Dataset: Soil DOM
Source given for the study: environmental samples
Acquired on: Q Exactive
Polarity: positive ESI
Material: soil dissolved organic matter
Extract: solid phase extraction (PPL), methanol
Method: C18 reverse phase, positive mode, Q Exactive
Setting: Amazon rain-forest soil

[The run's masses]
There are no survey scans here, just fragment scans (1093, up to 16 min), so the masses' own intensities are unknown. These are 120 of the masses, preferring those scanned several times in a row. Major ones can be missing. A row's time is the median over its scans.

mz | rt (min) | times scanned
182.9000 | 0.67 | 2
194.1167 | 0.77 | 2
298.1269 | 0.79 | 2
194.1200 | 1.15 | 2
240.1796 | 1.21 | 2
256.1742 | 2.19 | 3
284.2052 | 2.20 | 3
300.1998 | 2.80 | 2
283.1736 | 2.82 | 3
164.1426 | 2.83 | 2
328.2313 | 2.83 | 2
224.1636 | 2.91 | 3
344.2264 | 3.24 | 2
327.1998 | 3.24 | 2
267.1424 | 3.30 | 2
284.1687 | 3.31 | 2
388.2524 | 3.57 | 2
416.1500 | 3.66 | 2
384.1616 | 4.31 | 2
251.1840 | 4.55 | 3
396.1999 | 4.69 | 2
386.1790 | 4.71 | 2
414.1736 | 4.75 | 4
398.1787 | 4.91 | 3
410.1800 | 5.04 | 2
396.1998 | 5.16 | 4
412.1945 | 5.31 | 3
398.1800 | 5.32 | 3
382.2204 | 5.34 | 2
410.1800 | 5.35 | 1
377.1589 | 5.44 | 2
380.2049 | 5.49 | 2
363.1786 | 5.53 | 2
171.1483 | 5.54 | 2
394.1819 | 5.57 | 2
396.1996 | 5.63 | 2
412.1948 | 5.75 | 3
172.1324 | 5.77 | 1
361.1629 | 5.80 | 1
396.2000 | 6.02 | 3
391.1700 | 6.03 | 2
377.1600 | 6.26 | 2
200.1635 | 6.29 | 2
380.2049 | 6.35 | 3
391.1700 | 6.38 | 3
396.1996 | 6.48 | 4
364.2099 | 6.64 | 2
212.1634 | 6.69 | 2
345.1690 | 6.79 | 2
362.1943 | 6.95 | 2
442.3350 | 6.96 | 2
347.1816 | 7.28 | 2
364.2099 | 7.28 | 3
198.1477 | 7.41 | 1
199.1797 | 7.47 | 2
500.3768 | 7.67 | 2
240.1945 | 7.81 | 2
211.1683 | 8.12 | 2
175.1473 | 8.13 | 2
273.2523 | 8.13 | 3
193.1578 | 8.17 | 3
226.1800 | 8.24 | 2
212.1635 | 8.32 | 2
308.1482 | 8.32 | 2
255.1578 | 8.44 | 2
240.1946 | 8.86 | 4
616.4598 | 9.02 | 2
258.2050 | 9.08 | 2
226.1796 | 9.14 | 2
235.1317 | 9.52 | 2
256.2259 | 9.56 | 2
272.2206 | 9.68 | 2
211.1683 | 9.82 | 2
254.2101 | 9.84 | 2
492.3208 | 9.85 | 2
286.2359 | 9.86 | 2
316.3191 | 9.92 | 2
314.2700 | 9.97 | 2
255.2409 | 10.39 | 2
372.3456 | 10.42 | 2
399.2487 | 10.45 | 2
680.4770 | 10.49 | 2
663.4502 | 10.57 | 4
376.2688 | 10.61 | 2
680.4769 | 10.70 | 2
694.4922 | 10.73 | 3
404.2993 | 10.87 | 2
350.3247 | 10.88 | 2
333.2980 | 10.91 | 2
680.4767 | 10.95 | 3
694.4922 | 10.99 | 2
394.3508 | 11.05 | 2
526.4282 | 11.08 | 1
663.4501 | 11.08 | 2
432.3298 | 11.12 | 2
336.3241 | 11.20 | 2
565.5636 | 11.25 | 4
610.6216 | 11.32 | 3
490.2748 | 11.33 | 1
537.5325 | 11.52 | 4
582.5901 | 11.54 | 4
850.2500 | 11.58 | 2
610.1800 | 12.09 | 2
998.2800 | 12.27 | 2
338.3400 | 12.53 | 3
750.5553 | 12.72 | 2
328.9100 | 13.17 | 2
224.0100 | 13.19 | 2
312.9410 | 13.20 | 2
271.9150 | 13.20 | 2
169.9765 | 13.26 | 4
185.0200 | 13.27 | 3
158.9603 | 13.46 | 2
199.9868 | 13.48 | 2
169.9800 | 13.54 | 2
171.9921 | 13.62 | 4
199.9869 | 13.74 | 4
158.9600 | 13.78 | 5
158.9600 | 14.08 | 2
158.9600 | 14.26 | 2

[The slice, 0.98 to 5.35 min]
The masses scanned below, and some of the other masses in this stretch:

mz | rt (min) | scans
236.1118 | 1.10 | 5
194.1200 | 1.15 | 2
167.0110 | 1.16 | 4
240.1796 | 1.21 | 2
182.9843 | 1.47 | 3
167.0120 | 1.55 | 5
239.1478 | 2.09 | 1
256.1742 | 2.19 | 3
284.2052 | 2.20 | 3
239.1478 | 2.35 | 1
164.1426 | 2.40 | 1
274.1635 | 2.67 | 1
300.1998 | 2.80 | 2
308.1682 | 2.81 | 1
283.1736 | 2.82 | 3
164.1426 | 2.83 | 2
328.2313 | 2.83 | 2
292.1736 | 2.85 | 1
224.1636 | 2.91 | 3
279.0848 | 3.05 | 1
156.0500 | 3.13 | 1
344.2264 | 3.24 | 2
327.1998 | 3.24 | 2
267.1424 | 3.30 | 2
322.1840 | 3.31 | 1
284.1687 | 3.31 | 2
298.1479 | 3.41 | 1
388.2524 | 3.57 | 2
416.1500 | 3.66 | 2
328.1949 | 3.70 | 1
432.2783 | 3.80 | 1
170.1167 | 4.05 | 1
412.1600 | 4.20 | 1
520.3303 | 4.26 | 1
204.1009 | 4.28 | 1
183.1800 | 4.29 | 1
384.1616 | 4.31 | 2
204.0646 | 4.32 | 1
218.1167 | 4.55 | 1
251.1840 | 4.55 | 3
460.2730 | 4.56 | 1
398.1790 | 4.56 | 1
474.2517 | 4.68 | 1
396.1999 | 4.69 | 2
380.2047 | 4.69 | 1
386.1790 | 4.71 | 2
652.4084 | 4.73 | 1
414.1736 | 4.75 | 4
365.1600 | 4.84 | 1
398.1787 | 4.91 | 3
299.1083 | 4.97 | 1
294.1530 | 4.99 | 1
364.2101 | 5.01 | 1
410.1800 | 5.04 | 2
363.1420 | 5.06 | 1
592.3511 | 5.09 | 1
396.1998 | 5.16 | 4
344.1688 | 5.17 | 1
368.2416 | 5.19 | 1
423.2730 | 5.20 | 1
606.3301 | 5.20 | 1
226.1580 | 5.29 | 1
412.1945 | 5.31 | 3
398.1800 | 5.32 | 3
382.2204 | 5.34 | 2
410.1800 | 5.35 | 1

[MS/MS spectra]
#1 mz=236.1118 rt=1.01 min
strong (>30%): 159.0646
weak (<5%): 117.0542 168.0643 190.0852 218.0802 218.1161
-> Likely triacetin, CC(=O)OCC(COC(C)=O)OC(C)=O (C9H14O6, [M+NH4]+). (p = 0.82).
Possible structures for C9H14O6 [M+NH4]+ (probability):
- 0.82 triacetin, CC(=O)OCC(COC(C)=O)OC(C)=O
- 0.04 1,1-diacetyloxypropan-2-yl acetate, CC(=O)OC(C)C(OC(C)=O)OC(C)=O
- 0.14 none of these
Peak assignments:
- 159.0646 = C7H11O4+ (loss of C2H7NO2)

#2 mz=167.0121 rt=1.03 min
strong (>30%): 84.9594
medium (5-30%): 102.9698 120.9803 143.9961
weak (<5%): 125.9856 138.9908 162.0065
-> Reads as inorganic or metal-containing ion. (p = 0.80)

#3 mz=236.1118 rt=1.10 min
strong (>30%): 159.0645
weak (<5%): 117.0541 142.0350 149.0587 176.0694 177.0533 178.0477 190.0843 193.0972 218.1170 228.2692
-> Likely triacetin, CC(=O)OCC(COC(C)=O)OC(C)=O (C9H14O6, [M+NH4]+). (p = 0.81).
Possible structures for C9H14O6 [M+NH4]+ (probability):
- 0.81 triacetin, CC(=O)OCC(COC(C)=O)OC(C)=O
- 0.04 1,1-diacetyloxypropan-2-yl acetate, CC(=O)OC(C)C(OC(C)=O)OC(C)=O
- 0.15 none of these
Peak assignments:
- 159.0645 = C7H11O4+ (loss of C2H7NO2)

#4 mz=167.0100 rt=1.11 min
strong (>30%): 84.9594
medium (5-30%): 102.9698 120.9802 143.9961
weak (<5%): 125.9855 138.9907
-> Likely calcium adduct ion: CaC3H8N2O2Na+. (p = 0.86)

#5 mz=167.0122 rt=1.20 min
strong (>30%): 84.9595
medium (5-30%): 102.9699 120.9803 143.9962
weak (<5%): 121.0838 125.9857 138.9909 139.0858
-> Reads as inorganic or metal-containing ion. (p = 0.80)

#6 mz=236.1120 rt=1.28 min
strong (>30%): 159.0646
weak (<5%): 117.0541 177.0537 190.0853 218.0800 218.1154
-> Likely triacetin, CC(=O)OCC(COC(C)=O)OC(C)=O (C9H14O6, [M+NH4]+). (p = 0.81).
Possible structures for C9H14O6 [M+NH4]+ (probability):
- 0.81 triacetin, CC(=O)OCC(COC(C)=O)OC(C)=O
- 0.04 1,1-diacetyloxypropan-2-yl acetate, CC(=O)OC(C)C(OC(C)=O)OC(C)=O
- 0.15 none of these
Peak assignments:
- 159.0646 = C7H11O4+ (loss of C2H7NO2)

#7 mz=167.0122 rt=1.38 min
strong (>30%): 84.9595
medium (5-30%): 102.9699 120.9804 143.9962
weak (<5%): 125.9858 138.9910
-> Reads as inorganic or metal-containing ion. (p = 0.80)

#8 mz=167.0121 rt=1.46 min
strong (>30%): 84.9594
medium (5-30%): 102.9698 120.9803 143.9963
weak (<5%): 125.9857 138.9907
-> Reads as inorganic or metal-containing ion. (p = 0.80)

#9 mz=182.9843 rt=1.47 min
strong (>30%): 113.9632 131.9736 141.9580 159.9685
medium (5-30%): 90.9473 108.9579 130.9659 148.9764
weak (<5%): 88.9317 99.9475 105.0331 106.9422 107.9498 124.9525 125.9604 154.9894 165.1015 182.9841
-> Likely iron adduct ion: FeC5H7N2O2+. (p = 0.91)

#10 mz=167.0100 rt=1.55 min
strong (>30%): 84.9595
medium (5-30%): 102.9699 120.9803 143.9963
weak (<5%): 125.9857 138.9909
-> Likely calcium adduct ion: CaC3H8N2O2Na+. (p = 0.86)

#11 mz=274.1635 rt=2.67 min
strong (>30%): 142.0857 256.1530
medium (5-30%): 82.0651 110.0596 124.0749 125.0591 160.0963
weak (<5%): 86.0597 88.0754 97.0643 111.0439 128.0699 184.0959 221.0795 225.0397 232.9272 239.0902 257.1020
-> Ion formula C13H24NO5+; adduct and structure open. (p = 0.97).
Peak assignments:
- 82.0651 = C5H8N+ (loss of C8H16O5)
- 110.0596 = C6H8NO+ (loss of C7H16O4)
- 124.0749 = C7H10NO+ (loss of C6H14O4)
- 125.0591 = C7H9O2+ (loss of C6H15NO3)
- 142.0857 = C7H12NO2+ (loss of C6H12O3)
- 160.0963 = C7H14NO3+ (loss of C6H10O2)
- 256.1530 = C13H22NO4+ (loss of H2O)

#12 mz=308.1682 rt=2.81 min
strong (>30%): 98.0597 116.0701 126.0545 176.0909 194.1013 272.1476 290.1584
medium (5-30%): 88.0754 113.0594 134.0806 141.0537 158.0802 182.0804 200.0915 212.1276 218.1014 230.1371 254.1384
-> Likely formula C13H25NO7 ([M+H]+, ion C13H26NO7+). (p = 0.74).
Possible structures for C13H25NO7 [M+H]+ (probability):
- 0.10 O=C(CCCCCO)NCC1OC(CO)C(O)C(O)C1O
- 0.90 none of these
Peak assignments:
- 88.0754 = C4H10NO+
- 98.0597 = C5H8NO+
- 113.0594 = C6H9O2+ (loss of C7H17NO5)
- 116.0701 = C5H10NO2+ (loss of C8H16O5)
- 126.0545 = C6H8NO2+
- 134.0806 = C5H12NO3+ (loss of C8H14O4)
- 141.0537 = C7H9O3+
- 158.0802 = C7H12NO3+ (loss of C6H14O4)
- 176.0909 = C7H14NO4+ (loss of C6H12O3)
- 194.1013 = C7H16NO5+ (loss of C6H10O2)
- 212.1276 = C11H18NO3+
- 218.1014 = C9H16NO5+ (loss of C4H10O2)
- 230.1371 = C11H20NO4+ (loss of C2H6O3)
- 254.1384 = C13H20NO4+ (loss of 3 H2O)
- 272.1476 = C13H22NO5+ (loss of 2 H2O)
- 290.1584 = C13H24NO6+ (loss of H2O)

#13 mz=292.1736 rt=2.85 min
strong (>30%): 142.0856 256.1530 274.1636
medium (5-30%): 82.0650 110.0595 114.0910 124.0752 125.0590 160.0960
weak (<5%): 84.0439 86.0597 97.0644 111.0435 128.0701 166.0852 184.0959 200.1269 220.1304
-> Likely formula C13H25NO6 ([M+H]+, ion C13H26NO6+). (p = 0.97).
Peak assignments:
- 82.0650 = C5H8N+
- 97.0644 = C6H9O+ (loss of C7H17NO5)
- 110.0595 = C6H8NO+
- 114.0910 = C6H12NO+ (loss of C7H14O5)
- 124.0752 = C7H10NO+
- 125.0590 = C7H9O2+
- 128.0701 = C6H10NO2+ (loss of C7H16O4)
- 142.0856 = C7H12NO2+ (loss of C6H14O4)
- 160.0960 = C7H14NO3+ (loss of C6H12O3)
- 256.1530 = C13H22NO4+ (loss of 2 H2O)
- 274.1636 = C13H24NO5+ (loss of H2O)

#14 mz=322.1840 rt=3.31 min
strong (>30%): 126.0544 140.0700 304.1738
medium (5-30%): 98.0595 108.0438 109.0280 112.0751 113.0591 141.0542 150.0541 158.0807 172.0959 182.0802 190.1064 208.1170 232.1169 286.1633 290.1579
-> Likely formula C14H27NO7 ([M+H]+, ion C14H28NO7+). (p = 0.99).
Peak assignments:
- 98.0595 = C5H8NO+
- 108.0438 = C6H6NO+
- 109.0280 = C6H5O2+
- 112.0751 = C6H10NO+
- 113.0591 = C6H9O2+
- 126.0544 = C6H8NO2+
- 140.0700 = C7H10NO2+
- 141.0542 = C7H9O3+
- 150.0541 = C8H8NO2+
- 158.0807 = C7H12NO3+ (loss of C7H16O4)
- 172.0959 = C8H14NO3+ (loss of C6H14O4)
- 190.1064 = C8H16NO4+ (loss of C6H12O3)
- 208.1170 = C8H18NO5+ (loss of C6H10O2)
- 232.1169 = C10H18NO5+ (loss of C4H10O2)
- 286.1633 = C14H24NO5+ (loss of 2 H2O)
- 290.1579 = C13H24NO6+ (loss of CH4O)
- 304.1738 = C14H26NO6+ (loss of H2O)

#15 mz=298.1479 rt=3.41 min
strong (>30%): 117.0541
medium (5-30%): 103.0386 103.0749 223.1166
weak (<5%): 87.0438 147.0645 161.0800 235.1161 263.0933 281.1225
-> Ion formula C11H24NO8+; adduct and structure open. (p = 1.00).
Peak assignments:
- 103.0386 = C4H7O3+ (loss of C7H17NO5)
- 103.0749 = C5H11O2+ (loss of C6H13NO6)
- 117.0541 = C5H9O3+ (loss of C6H15NO5)
- 161.0800 = C7H13O4+ (loss of C4H11NO4)
- 223.1166 = C9H19O6+ (loss of C2H5NO2)
- 235.1161 = C10H19O6+ (loss of CH5NO2)
- 281.1225 = C11H21O8+ (loss of NH3)

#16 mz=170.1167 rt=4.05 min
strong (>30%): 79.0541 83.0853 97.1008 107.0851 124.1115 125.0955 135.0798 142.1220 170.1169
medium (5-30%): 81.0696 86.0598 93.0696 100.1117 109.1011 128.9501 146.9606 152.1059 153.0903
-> Ion formula C9H16NO2+; adduct and structure open. (p = 1.00).
Possible structures for C9H17NO3 [M+H-H2O]+ (probability):
- 0.10 9-amino-9-oxononanoic acid, NC(=O)CCCCCCCC(=O)O
- 0.90 none of these
Peak assignments:
- 79.0541 = C6H7+ (loss of C3H9NO2)
- 81.0696 = C6H9+ (loss of C3H7NO2)
- 83.0853 = C6H11+ (loss of C3H5NO2)
- 86.0598 = C4H8NO+ (loss of C5H8O)
- 93.0696 = C7H9+ (loss of C2H7NO2)
- 97.1008 = C7H13+ (loss of C2H3NO2)
- 100.1117 = C6H14N+ (loss of C3H2O2)
- 107.0851 = C8H11+ (loss of CH5NO2)
- 109.1011 = C8H13+ (loss of CH3NO2)
- 124.1115 = C8H14N+ (loss of CH2O2)
- 125.0955 = C8H13O+ (loss of CH3NO)
- 135.0798 = C9H11O+ (loss of H2O + NH3)
- 142.1220 = C8H16NO+ (loss of CO)
- 152.1059 = C9H14NO+ (loss of H2O)
- 153.0903 = C9H13O2+ (loss of NH3)
- 170.1169 = C9H16NO2+ (precursor)

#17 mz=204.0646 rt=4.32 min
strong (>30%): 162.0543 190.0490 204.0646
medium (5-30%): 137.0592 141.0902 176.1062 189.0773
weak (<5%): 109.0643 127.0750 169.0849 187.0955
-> Likely formula C11H9NO3 ([M+H]+, ion C11H10NO3+). (p = 0.96).
Possible structures for C11H9NO3 [M+H]+ (probability):
- 0.25 methyl 4-oxo-1H-quinoline-2-carboxylate, COC(=O)c1cc(=O)c2ccccc2[nH]1
- 0.75 none of these
Peak assignments:
- 137.0592 = C8H9O2+ (loss of C3HNO)
- 162.0543 = C9H8NO2+ (loss of C2H2O)
- 190.0490 = C10H8NO3+ (loss of CH2)
- 204.0646 = C11H10NO3+ (precursor)

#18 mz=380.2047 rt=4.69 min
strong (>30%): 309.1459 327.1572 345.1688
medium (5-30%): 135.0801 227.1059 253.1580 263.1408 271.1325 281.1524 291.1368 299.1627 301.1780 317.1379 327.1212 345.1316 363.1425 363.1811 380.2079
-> Likely formula C20H26O6 ([M+NH4]+, ion C20H30NO6+). (p = 0.99).
Peak assignments:
- 135.0801 = C9H11O+
- 253.1580 = C18H21O+
- 263.1408 = C19H19O+
- 271.1325 = C17H19O3+
- 281.1524 = C19H21O2+
- 291.1368 = C20H19O2+
- 299.1627 = C19H23O3+
- 301.1780 = C19H25O3+ (loss of CH5NO3)
- 309.1459 = C20H21O3+
- 317.1379 = C18H21O5+
- 327.1572 = C20H23O4+ (loss of 2 H2O + NH3)
- 345.1688 = C20H25O5+ (loss of H2O + NH3)
- 380.2079 = C20H30NO6+ (precursor)

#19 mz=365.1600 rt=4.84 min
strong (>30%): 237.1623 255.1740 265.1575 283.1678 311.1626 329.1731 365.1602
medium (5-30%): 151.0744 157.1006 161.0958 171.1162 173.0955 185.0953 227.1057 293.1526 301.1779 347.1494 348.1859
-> Losses from the precursor: H2O to 347.1494. Low-mass fragments fit 171.1162 C13H15+, 157.1006 C12H13+.

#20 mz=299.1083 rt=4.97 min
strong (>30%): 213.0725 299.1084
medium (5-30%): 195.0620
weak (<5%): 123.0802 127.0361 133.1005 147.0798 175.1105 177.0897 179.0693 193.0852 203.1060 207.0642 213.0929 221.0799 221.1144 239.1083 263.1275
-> Likely formula C12H20O7 ([M+Na]+, ion C12H20NaO7+). (p = 0.97).
Possible structures for C12H20O7 [M+Na]+ (probability):
- 0.49 3R-[3R-(3R-Hydroxybutyryloxy)-butyryloxy)buteric acid, CC(O)CC(=O)OC(C)CC(=O)OC(C)CC(=O)O
- 0.51 none of these
Peak assignments:
- 127.0361 = C4H8NaO3+ (loss of C8H12O4)
- 195.0620 = C8H12NaO4+ (loss of C4H8O3)
- 213.0725 = C8H14NaO5+ (loss of C4H6O2)
- 299.1084 = C12H20NaO7+ (precursor)

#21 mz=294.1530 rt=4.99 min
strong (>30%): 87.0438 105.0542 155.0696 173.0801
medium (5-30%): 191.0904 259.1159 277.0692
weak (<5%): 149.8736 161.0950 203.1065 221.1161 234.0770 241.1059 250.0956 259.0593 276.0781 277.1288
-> Appears at about the same time as scan 20, and together they fit one molecule, C12H20O7, as [M+Na]+ there and [M+NH4]+ here. [M+NH4]+ of C12H20O7; best candidate, uncertain: 3R-[3R-(3R-Hydroxybutyryloxy)-butyryloxy)buteric acid, CC(O)CC(=O)OC(C)CC(=O)OC(C)CC(=O)O. (p = 0.69).
Possible structures for C12H20O7 [M+NH4]+ (probability):
- 0.69 3R-[3R-(3R-Hydroxybutyryloxy)-butyryloxy)buteric acid, CC(O)CC(=O)OC(C)CC(=O)OC(C)CC(=O)O
- 0.31 none of these
Peak assignments:
- 87.0438 = C4H7O2+
- 105.0542 = C4H9O3+ (loss of C8H15NO4)
- 155.0696 = C8H11O3+
- 173.0801 = C8H13O4+ (loss of C4H11NO3)
- 191.0904 = C8H15O5+ (loss of C4H9NO2)
- 259.1159 = C12H19O6+ (loss of H2O + NH3)

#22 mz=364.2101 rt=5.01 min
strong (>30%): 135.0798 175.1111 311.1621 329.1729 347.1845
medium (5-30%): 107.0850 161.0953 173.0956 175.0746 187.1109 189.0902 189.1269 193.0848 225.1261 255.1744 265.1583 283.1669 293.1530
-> Likely formula C20H26O5 ([M+NH4]+, ion C20H30NO5+). (p = 0.99).
Peak assignments:
- 107.0850 = C8H11+
- 135.0798 = C9H11O+
- 161.0953 = C11H13O+
- 173.0956 = C12H13O+ (loss of C8H17NO4)
- 175.0746 = C11H11O2+ (loss of C9H19NO3)
- 175.1111 = C12H15O+ (loss of C8H15NO4)
- 187.1109 = C13H15O+ (loss of C7H15NO4)
- 189.0902 = C12H13O2+ (loss of C8H17NO3)
- 189.1269 = C13H17O+ (loss of C7H13NO4)
- 193.0848 = C11H13O3+ (loss of C9H17NO2)
- 265.1583 = C19H21O+
- 283.1669 = C19H23O2+
- 293.1530 = C20H21O2+
- 311.1621 = C20H23O3+ (loss of 2 H2O + NH3)
- 329.1729 = C20H25O4+ (loss of H2O + NH3)
- 347.1845 = C20H27O5+ (loss of NH3)

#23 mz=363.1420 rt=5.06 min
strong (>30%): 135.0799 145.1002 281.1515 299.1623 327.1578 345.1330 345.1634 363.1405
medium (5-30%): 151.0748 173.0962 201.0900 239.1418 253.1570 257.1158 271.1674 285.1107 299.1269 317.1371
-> Ion formula C19H23O7+; adduct and structure open. (p = 0.99).
Peak assignments:
- 135.0799 = C9H11O+
- 145.1002 = C11H13+
- 151.0748 = C9H11O2+
- 173.0962 = C12H13O+ (loss of C7H10O6)
- 201.0900 = C13H13O2+ (loss of C6H10O5)
- 239.1418 = C17H19O+ (loss of C2H4O6)
- 257.1158 = C16H17O3+ (loss of C3H6O4)
- 285.1107 = C17H17O4+ (loss of C2H6O3)
- 299.1269 = C18H19O4+ (loss of CH2O2 + H2O)
- 317.1371 = C18H21O5+ (loss of CH2O2)
- 345.1330 = C19H21O6+ (loss of H2O)
- 363.1405 = C19H23O7+ (precursor)

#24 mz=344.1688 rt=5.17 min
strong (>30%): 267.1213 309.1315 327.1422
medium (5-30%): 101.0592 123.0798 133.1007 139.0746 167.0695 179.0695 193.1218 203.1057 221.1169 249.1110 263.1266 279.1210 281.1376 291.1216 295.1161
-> Likely formula C16H22O7 ([M+NH4]+, ion C16H26NO7+). (p = 0.99).
Peak assignments:
- 101.0592 = C5H9O2+
- 123.0798 = C8H11O+
- 133.1007 = C10H13+
- 139.0746 = C8H11O2+
- 167.0695 = C9H11O3+ (loss of C7H15NO4)
- 179.0695 = C10H11O3+ (loss of C6H15NO4)
- 193.1218 = C12H17O2+ (loss of C4H9NO5)
- 203.1057 = C13H15O2+
- 221.1169 = C13H17O3+ (loss of C3H9NO4)
- 249.1110 = C14H17O4+
- 263.1266 = C15H19O4+
- 267.1213 = C14H19O5+ (loss of C2H7NO2)
- 279.1210 = C15H19O5+
- 281.1376 = C15H21O5+ (loss of CH5NO2)
- 291.1216 = C16H19O5+ (loss of 2 H2O + NH3)
- 295.1161 = C15H19O6+
- 309.1315 = C16H21O6+ (loss of H2O + NH3)
- 327.1422 = C16H23O7+ (loss of NH3)

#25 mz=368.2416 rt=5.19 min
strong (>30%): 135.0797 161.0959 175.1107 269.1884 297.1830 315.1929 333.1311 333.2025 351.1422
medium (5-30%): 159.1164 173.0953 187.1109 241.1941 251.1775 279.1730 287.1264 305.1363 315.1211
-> Ion formula C20H34NO5+; adduct and structure open. (p = 0.95).
Peak assignments:
- 135.0797 = C9H11O+
- 159.1164 = C12H15+
- 161.0959 = C11H13O+
- 173.0953 = C12H13O+
- 175.1107 = C12H15O+ (loss of C8H19NO4)
- 187.1109 = C13H15O+
- 241.1941 = C18H25+
- 251.1775 = C19H23+
- 269.1884 = C19H25O+
- 279.1730 = C20H23O+
- 297.1830 = C20H25O2+
- 315.1929 = C20H27O3+ (loss of 2 H2O + NH3)

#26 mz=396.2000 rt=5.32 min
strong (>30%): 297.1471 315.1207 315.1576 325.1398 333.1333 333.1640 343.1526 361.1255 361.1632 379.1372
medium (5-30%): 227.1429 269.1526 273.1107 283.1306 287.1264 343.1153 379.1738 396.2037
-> Likely formula C20H26O7 ([M+NH4]+, ion C20H30NO7+). (p = 0.96).
Peak assignments:
- 227.1429 = C16H19O+ (loss of C4H11NO6)
- 269.1526 = C18H21O2+
- 283.1306 = C18H19O3+
- 287.1264 = C17H19O4+
- 297.1471 = C19H21O3+
- 315.1207 = C18H19O5+
- 315.1576 = C19H23O4+
- 343.1526 = C20H23O5+ (loss of 2 H2O + NH3)
- 361.1632 = C20H25O6+ (loss of H2O + NH3)
- 379.1738 = C20H27O7+ (loss of NH3)
- 396.2037 = C20H30NO7+ (precursor)

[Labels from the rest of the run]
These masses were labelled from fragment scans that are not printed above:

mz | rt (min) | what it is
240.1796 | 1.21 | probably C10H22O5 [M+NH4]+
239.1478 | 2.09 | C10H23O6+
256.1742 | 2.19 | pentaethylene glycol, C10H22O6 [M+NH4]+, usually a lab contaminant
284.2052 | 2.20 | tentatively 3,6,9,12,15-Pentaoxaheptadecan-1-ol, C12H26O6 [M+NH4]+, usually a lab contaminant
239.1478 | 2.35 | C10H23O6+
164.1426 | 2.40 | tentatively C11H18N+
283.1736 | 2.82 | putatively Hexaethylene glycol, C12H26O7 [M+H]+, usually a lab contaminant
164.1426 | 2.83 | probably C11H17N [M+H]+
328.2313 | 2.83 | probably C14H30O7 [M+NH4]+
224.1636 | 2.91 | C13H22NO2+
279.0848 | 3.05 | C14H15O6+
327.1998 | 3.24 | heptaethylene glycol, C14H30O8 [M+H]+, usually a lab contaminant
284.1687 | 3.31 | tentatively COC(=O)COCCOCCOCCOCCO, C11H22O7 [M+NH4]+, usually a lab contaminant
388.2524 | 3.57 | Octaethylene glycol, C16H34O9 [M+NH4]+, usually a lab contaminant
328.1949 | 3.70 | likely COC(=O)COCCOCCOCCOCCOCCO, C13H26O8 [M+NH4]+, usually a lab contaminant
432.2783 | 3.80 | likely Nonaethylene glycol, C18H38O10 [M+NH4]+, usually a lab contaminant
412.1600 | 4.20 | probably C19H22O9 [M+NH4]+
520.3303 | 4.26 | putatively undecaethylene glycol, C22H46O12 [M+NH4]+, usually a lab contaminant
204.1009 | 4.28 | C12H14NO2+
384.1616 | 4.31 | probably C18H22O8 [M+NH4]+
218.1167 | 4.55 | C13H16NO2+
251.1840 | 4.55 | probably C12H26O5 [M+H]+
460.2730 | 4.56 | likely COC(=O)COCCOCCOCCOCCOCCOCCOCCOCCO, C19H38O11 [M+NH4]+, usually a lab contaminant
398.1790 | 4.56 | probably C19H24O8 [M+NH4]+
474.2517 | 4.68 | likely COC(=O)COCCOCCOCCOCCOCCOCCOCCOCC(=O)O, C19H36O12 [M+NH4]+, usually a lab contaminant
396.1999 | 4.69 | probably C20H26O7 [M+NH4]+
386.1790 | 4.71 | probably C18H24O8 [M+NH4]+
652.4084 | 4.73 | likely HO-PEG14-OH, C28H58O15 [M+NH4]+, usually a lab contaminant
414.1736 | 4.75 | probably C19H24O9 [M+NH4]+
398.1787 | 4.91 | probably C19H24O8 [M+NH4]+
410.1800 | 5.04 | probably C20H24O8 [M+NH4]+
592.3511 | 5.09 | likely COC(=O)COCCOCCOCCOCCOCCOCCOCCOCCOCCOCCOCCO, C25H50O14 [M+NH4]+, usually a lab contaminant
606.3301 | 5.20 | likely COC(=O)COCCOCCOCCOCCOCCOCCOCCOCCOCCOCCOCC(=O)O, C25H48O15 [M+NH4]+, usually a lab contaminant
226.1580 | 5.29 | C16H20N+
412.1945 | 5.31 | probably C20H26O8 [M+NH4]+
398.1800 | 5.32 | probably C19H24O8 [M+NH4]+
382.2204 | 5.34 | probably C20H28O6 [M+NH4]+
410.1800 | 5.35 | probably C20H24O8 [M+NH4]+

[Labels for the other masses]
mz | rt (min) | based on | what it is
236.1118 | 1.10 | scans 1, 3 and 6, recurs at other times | likely triacetin, C9H14O6 [M+NH4]+ (perhaps background, or a peak's tail)
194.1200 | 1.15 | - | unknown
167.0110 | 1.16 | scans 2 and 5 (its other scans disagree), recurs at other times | probably an inorganic or metal-containing ion (perhaps background, or a peak's tail)
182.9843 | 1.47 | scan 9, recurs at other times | probably an iron adduct ion (perhaps background, or a peak's tail)
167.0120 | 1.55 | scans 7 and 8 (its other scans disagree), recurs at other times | probably an inorganic or metal-containing ion (perhaps background, or a peak's tail)
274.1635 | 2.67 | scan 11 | C13H24NO5+
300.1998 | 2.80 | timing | probably [M+NH4]+ of the molecule that gives 283.1736 (putatively Hexaethylene glycol), usually a lab contaminant
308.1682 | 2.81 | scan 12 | probably C13H25NO7 [M+H]+
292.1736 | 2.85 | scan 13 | probably C13H25NO6 [M+H]+
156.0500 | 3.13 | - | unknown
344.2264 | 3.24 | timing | probably [M+NH4]+ of the molecule that gives 327.1998 (heptaethylene glycol), usually a lab contaminant
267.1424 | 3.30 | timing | probably [M+H]+ of the molecule that gives 284.1687 (tentatively COC(=O)COCCOCCOCCOCCO), usually a lab contaminant
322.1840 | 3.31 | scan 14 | probably C14H27NO7 [M+H]+
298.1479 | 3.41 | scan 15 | C11H24NO8+
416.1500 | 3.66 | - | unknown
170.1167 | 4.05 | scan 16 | C9H16NO2+
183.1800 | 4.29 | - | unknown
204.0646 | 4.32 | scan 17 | probably C11H9NO3 [M+H]+
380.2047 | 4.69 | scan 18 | probably C20H26O6 [M+NH4]+
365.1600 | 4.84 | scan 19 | unknown
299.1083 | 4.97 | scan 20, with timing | probably [M+Na]+ of the molecule that gives 294.1530 (C12H20O7)
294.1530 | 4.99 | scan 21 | tentatively 3R-[3R-(3R-Hydroxybutyryloxy)-butyryloxy)buteric acid, C12H20O7 [M+NH4]+
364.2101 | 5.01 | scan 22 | probably C20H26O5 [M+NH4]+
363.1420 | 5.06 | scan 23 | C19H23O7+
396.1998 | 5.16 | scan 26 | probably C20H26O7 [M+NH4]+
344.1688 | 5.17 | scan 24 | probably C16H22O7 [M+NH4]+
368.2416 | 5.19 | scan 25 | C20H34NO5+
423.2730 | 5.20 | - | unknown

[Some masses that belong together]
- At 2.82 min, 2 masses probably come from one molecule, putatively Hexaethylene glycol (C12H26O7), usually a lab contaminant: 283.1736 [M+H]+ and 300.1998 [M+NH4]+.
- At 3.24 min, 2 masses probably come from one molecule, heptaethylene glycol (C14H30O8), usually a lab contaminant: 327.1998 [M+H]+ and 344.2264 [M+NH4]+.
- At 3.31 min, 2 masses probably come from one molecule, tentatively COC(=O)COCCOCCOCCOCCO (C11H22O7), usually a lab contaminant: 284.1687 [M+NH4]+ and 267.1424 [M+H]+.
- At 4.99 min, 2 masses probably come from one molecule, tentatively 3R-[3R-(3R-Hydroxybutyryloxy)-butyryloxy)buteric acid (C12H20O7): 294.1530 [M+NH4]+ and 299.1083 [M+Na]+.